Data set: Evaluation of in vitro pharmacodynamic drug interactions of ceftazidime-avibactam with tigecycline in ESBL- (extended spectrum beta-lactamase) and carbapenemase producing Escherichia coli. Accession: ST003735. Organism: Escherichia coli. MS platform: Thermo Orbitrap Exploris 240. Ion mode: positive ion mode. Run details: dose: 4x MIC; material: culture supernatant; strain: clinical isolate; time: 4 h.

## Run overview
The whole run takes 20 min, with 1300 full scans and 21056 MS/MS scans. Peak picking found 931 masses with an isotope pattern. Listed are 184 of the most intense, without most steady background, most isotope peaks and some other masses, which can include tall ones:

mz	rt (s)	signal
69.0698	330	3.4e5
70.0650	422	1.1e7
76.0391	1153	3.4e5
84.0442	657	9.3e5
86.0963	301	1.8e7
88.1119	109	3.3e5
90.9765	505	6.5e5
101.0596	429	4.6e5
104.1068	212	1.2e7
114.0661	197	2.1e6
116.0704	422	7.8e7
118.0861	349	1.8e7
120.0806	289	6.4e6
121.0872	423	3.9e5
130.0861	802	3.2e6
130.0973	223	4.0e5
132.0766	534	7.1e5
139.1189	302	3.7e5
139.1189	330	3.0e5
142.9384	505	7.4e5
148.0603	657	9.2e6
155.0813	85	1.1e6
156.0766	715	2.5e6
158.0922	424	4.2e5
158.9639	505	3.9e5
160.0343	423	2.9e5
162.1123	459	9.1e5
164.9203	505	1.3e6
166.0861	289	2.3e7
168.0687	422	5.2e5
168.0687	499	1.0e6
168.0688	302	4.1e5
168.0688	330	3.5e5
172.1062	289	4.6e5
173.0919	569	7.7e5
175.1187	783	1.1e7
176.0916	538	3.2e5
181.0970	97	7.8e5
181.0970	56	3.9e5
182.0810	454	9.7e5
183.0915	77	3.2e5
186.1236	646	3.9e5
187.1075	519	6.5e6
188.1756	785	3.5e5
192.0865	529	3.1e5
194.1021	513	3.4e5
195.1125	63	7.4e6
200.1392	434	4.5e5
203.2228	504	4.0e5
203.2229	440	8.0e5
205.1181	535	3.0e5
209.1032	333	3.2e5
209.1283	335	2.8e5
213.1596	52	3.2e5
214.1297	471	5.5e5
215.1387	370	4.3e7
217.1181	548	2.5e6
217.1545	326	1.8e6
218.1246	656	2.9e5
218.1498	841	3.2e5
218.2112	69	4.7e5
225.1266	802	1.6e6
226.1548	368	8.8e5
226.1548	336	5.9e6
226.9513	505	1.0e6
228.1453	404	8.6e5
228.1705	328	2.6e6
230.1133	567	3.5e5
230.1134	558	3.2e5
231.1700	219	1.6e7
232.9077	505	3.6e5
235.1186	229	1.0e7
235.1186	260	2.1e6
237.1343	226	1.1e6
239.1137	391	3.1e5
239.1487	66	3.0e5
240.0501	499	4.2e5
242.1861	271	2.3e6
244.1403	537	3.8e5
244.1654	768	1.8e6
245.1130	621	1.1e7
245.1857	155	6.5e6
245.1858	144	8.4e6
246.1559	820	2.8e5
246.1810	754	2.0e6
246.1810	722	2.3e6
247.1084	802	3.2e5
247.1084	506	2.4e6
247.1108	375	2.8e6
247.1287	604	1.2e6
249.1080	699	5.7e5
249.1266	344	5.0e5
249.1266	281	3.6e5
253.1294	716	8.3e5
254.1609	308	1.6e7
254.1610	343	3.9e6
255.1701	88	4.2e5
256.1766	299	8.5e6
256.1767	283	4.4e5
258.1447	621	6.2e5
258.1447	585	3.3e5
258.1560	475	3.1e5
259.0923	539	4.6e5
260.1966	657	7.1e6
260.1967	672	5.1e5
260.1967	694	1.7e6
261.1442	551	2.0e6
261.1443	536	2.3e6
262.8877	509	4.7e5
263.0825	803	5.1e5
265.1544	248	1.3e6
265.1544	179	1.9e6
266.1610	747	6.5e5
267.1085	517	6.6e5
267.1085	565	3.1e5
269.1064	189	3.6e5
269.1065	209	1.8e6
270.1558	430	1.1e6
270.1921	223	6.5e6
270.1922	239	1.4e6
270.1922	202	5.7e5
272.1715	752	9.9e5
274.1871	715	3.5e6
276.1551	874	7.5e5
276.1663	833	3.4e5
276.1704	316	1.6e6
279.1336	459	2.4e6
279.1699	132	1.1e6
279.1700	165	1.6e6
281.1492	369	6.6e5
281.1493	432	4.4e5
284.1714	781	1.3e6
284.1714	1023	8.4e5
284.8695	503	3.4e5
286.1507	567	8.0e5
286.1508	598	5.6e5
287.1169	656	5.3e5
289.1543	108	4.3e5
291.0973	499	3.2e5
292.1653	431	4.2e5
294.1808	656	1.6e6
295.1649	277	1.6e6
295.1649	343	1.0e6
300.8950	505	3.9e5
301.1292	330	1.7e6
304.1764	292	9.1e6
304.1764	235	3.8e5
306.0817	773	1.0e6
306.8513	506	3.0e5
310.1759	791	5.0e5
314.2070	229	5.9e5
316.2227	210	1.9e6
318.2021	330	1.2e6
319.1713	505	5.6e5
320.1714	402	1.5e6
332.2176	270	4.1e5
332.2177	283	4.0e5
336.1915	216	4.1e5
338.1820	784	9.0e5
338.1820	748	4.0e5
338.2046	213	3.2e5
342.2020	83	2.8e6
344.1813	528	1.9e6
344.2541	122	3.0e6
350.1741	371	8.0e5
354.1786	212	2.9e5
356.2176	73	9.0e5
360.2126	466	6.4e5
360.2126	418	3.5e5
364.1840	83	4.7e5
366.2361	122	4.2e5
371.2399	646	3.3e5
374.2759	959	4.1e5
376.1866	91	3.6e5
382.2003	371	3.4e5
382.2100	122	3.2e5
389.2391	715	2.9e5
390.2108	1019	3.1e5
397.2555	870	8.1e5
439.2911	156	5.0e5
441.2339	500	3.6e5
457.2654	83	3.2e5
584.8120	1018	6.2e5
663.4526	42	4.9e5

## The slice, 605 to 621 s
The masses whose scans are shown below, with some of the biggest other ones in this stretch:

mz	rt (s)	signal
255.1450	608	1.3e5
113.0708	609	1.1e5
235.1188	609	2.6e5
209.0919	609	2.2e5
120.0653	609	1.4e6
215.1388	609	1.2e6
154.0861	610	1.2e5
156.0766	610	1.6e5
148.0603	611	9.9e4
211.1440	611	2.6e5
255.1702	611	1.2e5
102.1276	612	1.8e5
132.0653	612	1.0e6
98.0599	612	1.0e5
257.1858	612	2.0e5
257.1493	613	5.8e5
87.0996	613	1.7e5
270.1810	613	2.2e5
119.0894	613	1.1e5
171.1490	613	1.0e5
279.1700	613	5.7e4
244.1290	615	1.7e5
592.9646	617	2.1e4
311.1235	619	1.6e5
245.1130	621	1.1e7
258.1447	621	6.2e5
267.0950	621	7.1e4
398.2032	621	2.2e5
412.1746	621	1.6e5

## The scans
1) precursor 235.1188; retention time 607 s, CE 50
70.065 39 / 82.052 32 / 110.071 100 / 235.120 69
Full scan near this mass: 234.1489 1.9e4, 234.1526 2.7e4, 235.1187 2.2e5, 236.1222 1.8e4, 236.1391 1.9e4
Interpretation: [M+H]+ of C11H14N4O2, probably Cyclo(his-pro), O=C1C(Cc2cnc[nH]2)N=C(O)C2CCCN12. (p = 0.85). Class: Carboxylic acids and derivatives.
Chance of each structure for C11H14N4O2 [M+H]+:
  0.85 Cyclo(his-pro), O=C1C(Cc2cnc[nH]2)N=C(O)C2CCCN12
  0.15 something else
Annotated peaks:
  235.120: C11H15N4O2+ (precursor)
  110.071: C5H8N3+ histidine immonium
  70.065: C4H8N+ pyrrolinium (proline/pyrrolidine immonium)

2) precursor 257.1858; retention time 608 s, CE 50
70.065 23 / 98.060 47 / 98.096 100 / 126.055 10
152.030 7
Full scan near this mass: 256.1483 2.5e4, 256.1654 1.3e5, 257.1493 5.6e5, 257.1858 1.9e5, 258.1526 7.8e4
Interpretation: Best ion formula, uncertain: C13H25N2O3+. (p = 0.83) The spectrum may be mixed.
Annotated peaks:
  126.055: C6H8NO2+
  98.096: C6H12N+
  98.060: C5H8NO+
  70.065: C4H8N+

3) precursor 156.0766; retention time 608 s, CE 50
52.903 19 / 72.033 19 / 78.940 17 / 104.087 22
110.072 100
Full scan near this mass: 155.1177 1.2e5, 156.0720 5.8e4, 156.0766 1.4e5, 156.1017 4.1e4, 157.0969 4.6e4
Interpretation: Likely formula C6H9N3O2 ([M+H]+, ion C6H10N3O2+). (p = 0.73).
Chance of each structure for C6H9N3O2 [M+H]+:
  0.26 histidine, NC(Cc1c[nH]cn1)C(=O)O
  0.03 Cc1ncc(N)n1CC(=O)O (in silico)
  0.03 3-(1-Pyrazolyl)-alanine, NC(Cn1cccn1)C(=O)O
  0.68 something else
Annotated peaks:
  110.072: C5H8N3+

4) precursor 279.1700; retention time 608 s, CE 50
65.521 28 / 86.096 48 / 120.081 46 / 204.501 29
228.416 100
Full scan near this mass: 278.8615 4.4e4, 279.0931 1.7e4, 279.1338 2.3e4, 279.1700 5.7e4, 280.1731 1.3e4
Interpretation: [M+H]+ of C15H22N2O3; a weak lead is H-Leu-Phe-OH, CC(C)CC(N)C(=O)NC(Cc1ccccc1)C(=O)O or something close to it. Some main peaks are unassigned, so the spectrum may be mixed. The spectrum may be mixed.

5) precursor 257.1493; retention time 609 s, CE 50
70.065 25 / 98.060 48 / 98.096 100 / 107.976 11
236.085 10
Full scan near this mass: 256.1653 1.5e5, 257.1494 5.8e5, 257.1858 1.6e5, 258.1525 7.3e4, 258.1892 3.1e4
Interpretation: Likely formula C12H20N2O4 ([M+H]+, ion C12H21N2O4+). (p = 0.74).
Chance of each structure for C12H20N2O4 [M+H]+:
  0.10 CCC(C)C(NC(=O)CN1CCCC1=O)C(=O)O
  0.06 CC(C)CC(NC(=O)C1CCCN1C=O)C(=O)O (in silico)
  0.05 CCC(C)C(NC(=O)C1CCCN1C=O)C(=O)O (in silico)
  0.03 CC(C)CC(NC(=O)CN1CCCC1=O)C(=O)O
  0.76 something else
Annotated peaks:
  98.096: C6H12N+
  98.060: C5H8NO+
  70.065: C4H8N+

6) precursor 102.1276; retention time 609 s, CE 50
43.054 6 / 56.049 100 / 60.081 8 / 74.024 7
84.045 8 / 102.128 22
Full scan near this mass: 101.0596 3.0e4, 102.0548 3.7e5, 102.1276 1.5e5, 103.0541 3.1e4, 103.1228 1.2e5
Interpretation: Composition C6H16N+; not identified further. The spectrum may be mixed.

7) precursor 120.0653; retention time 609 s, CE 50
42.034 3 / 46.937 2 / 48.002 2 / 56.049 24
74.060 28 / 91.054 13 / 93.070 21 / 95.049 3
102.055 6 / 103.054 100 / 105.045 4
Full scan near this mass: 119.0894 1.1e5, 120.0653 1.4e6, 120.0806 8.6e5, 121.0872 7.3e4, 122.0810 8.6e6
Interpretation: Composition C4H10NO3+; not identified further.

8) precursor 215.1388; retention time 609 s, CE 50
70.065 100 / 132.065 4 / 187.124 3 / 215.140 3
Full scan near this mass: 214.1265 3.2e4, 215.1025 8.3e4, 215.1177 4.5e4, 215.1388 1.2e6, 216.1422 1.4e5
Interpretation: Likely formula C10H18N2O3 ([M+H]+, ion C10H19N2O3+). (p = 0.82). Class: Carboxylic acids and derivatives.
Chance of each structure for C10H18N2O3 [M+H]+:
  0.23 H-Pro-Val-OH, CC(C)C(NC(=O)C1CCCN1)C(=O)O
  0.03 Valylproline, CC(C)C(N)C(=O)N1CCCC1C(=O)O
  0.74 something else
Annotated peaks:
  215.140: C10H19N2O3+ (precursor)
  70.065: C4H8N+

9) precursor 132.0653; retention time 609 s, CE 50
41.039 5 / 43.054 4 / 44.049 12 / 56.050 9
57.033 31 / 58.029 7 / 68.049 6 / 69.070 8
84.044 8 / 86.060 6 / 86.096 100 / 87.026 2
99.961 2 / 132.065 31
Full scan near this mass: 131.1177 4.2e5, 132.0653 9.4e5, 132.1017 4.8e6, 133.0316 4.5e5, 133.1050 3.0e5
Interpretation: Composition C5H10NO3+; not identified further. Some main peaks are unassigned, so the spectrum may be mixed. The spectrum may be mixed.

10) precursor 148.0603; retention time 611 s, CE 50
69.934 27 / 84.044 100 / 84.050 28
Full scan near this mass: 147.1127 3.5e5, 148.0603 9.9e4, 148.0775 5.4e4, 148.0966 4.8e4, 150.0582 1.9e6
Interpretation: Likely formula C5H9NO4 ([M+H]+, ion C5H10NO4+). (p = 0.73) The spectrum may be mixed.
Chance of each structure for C5H9NO4 [M+H]+:
  0.32 glutamic acid, NC(CCC(=O)O)C(=O)O
  0.68 something else
Annotated peaks:
  84.044: C4H6NO+

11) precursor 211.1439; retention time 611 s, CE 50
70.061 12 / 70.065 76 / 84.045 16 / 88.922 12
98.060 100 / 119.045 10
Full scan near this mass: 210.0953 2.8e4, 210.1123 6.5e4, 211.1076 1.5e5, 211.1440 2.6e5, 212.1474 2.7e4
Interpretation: [M+H]+ of C11H18N2O2; a weak lead is Cyclo(proline-leucine), CC(C)CC1NC(=O)C2CCCN2C1=O or something close to it. (p = 0.52). Class: Carboxylic acids and derivatives.
Chance of each structure for C11H18N2O2 [M+H]+:
  0.24 Cyclo(proline-leucine), CC(C)CC1NC(=O)C2CCCN2C1=O
  0.76 something else
Annotated peaks:
  98.060: C5H8NO+
  84.045: C4H6NO+
  70.065: C4H8N+

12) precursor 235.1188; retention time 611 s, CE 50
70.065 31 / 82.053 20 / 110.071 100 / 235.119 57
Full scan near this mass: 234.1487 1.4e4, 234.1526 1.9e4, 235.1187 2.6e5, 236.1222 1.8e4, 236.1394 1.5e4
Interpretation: [M+H]+ of C11H14N4O2, probably Cyclo(his-pro), O=C1C(Cc2cnc[nH]2)N=C(O)C2CCCN12. (p = 0.85).
Chance of each structure for C11H14N4O2 [M+H]+:
  0.85 Cyclo(his-pro), O=C1C(Cc2cnc[nH]2)N=C(O)C2CCCN12
  0.15 something else
Annotated peaks:
  235.119: C11H15N4O2+ (precursor)
  110.071: C5H8N3+ histidine immonium
  70.065: C4H8N+ pyrrolinium (proline/pyrrolidine immonium)

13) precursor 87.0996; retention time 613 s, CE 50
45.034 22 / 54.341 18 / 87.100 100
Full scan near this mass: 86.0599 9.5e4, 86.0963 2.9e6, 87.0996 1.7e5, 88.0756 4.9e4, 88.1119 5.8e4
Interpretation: Composition C5H12N+; not identified further. The selected precursor is its M+1 isotope peak.

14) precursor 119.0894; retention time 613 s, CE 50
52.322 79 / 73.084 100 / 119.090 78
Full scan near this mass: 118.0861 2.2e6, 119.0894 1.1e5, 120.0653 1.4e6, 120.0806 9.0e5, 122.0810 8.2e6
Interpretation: Best ion formula, uncertain: C5H12NO2+. The selected precursor is its M+1 isotope peak.

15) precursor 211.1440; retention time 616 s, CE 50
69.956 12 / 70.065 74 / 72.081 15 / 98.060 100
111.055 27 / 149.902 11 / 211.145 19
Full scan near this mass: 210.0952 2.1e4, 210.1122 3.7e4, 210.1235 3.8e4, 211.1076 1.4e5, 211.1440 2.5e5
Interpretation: Composition C11H19N2O2+; not identified further. (p = 1.00). Class: Carboxylic acids and derivatives.
Annotated peaks:
  211.145: C11H19N2O2+ (precursor)
  111.055: C5H7N2O+
  98.060: C5H8NO+
  72.081: C4H10N+
  70.065: C4H8N+

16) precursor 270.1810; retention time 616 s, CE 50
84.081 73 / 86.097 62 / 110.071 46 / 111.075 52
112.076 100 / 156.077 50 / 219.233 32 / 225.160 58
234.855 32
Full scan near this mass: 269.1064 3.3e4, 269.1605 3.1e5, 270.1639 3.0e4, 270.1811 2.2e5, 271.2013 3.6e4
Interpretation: Best ion formula, uncertain: C13H24N3O3+. (p = 0.55).
Annotated peaks:
  225.160: C12H21N2O2+
  156.077: C6H10N3O2+
  112.076: C6H10NO+
  110.071: C5H8N3+
  86.097: C5H12N+
  84.081: C5H10N+

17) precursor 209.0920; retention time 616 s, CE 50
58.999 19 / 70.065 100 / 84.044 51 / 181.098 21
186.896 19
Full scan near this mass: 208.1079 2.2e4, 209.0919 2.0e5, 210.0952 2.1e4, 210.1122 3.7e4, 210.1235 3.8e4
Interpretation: Composition C10H13N2O3+; not identified further. (p = 0.97).
Annotated peaks:
  181.098: C9H13N2O2+
  84.044: C4H6NO+
  70.065: C4H8N+

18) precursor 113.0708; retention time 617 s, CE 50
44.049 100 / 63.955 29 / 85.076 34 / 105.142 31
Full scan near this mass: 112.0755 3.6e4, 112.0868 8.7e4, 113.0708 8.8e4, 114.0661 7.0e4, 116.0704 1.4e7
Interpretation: Composition C5H9N2O+; not identified further. (p = 0.95).
Annotated peaks:
  85.076: C4H9N2+
  44.049: C2H6N+

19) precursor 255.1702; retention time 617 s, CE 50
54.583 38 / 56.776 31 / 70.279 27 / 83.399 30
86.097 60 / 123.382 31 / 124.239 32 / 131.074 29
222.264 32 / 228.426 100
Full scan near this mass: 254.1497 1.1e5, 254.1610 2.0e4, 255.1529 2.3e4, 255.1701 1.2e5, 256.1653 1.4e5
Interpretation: Best ion formula, uncertain: C13H23N2O3+. A better scan would help confirm this. Some main peaks are unassigned, so the spectrum may be mixed.

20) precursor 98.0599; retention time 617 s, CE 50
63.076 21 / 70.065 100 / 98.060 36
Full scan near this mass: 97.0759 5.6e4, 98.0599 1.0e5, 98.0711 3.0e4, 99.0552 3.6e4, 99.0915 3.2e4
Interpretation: Composition C5H8NO+; not identified further. Another ion of the same compound would help confirm this. (p = 0.94).
Annotated peaks:
  98.060: C5H8NO+ (precursor)
  70.065: C4H8N+

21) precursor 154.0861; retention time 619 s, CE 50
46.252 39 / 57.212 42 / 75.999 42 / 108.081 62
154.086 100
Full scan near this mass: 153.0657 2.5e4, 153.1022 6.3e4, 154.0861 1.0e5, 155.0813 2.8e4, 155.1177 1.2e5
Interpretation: Composition C8H12NO2+; not identified further. A better scan would help confirm this.

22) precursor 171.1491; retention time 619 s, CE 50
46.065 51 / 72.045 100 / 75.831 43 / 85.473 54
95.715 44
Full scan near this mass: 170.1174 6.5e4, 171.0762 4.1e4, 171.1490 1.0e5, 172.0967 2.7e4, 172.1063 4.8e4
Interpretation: Likely formula C9H18N2O ([M+H]+, ion C9H19N2O+). A better scan would help confirm this. (p = 0.83).
Annotated peaks:
  72.045: C3H6NO+
  46.065: C2H8N+

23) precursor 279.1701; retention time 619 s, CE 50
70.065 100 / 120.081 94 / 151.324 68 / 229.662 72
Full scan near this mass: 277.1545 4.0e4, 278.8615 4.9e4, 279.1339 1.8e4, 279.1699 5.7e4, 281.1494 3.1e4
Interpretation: [M+H]+ of C15H22N2O3; a weak lead is H-Leu-Phe-OH, CC(C)CC(N)C(=O)NC(Cc1ccccc1)C(=O)O or something close to it. A better scan would help confirm this. (p = 0.69) The spectrum may be mixed.
Chance of each structure for C15H22N2O3 [M+H]+:
  0.47 H-Leu-Phe-OH, CC(C)CC(N)C(=O)NC(Cc1ccccc1)C(=O)O
  0.06 H-Ile-Phe, CCC(C)C(N)C(=O)NC(Cc1ccccc1)C(=O)O
  0.47 something else
Annotated peaks:
  120.081: C8H10N+
  70.065: C4H8N+

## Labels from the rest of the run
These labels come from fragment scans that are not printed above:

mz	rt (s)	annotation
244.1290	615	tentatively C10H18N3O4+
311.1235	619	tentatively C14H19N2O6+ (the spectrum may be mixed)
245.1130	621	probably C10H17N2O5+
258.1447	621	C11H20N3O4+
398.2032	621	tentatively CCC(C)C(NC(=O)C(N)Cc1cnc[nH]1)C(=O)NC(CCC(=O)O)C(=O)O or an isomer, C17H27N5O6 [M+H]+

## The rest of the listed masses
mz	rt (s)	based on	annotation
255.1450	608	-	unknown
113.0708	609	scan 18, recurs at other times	C5H9N2O+ (perhaps background, or a peak's tail)
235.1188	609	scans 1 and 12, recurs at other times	likely Cyclo(his-pro), C11H14N4O2 [M+H]+ (perhaps background, or a peak's tail)
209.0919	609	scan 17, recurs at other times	C10H13N2O3+ (perhaps background, or a peak's tail)
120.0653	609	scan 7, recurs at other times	probably C4H10NO3+ (perhaps background, or a peak's tail)
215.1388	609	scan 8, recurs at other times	probably C10H18N2O3 [M+H]+ (perhaps background, or a peak's tail)
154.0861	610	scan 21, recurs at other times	probably C8H12NO2+ (perhaps background, or a peak's tail)
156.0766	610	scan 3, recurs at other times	probably C6H9N3O2 [M+H]+ (perhaps background, or a peak's tail)
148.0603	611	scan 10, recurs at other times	probably C5H9NO4 [M+H]+ (the spectrum may be mixed) (perhaps background, or a peak's tail)
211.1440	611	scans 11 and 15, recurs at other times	tentatively Cyclo(proline-leucine) or an isomer, C11H18N2O2 [M+H]+ (perhaps background, or a peak's tail)
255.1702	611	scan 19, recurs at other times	tentatively C13H23N2O3+ (the spectrum may be mixed) (perhaps background, or a peak's tail)
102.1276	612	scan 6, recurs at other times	probably C6H16N+ (the spectrum may be mixed) (perhaps background, or a peak's tail)
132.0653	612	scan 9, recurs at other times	probably C5H10NO3+ (the spectrum may be mixed) (perhaps background, or a peak's tail)
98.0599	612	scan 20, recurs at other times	probably C5H8NO+ (perhaps background, or a peak's tail)
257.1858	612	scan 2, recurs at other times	tentatively C13H25N2O3+ (the spectrum may be mixed) (perhaps background, or a peak's tail)
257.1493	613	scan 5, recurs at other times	probably C12H20N2O4 [M+H]+ (perhaps background, or a peak's tail)
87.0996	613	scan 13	perhaps an isotope peak of C5H12N+
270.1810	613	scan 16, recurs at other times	tentatively C13H24N3O3+ (perhaps background, or a peak's tail)
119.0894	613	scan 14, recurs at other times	perhaps an isotope peak of C5H12NO2+ (perhaps background, or a peak's tail)
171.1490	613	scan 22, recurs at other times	probably C9H18N2O [M+H]+ (perhaps background, or a peak's tail)
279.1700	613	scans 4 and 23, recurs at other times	tentatively H-Leu-Phe-OH or an isomer, C15H22N2O3 [M+H]+ (the spectrum may be mixed) (perhaps background, or a peak's tail)
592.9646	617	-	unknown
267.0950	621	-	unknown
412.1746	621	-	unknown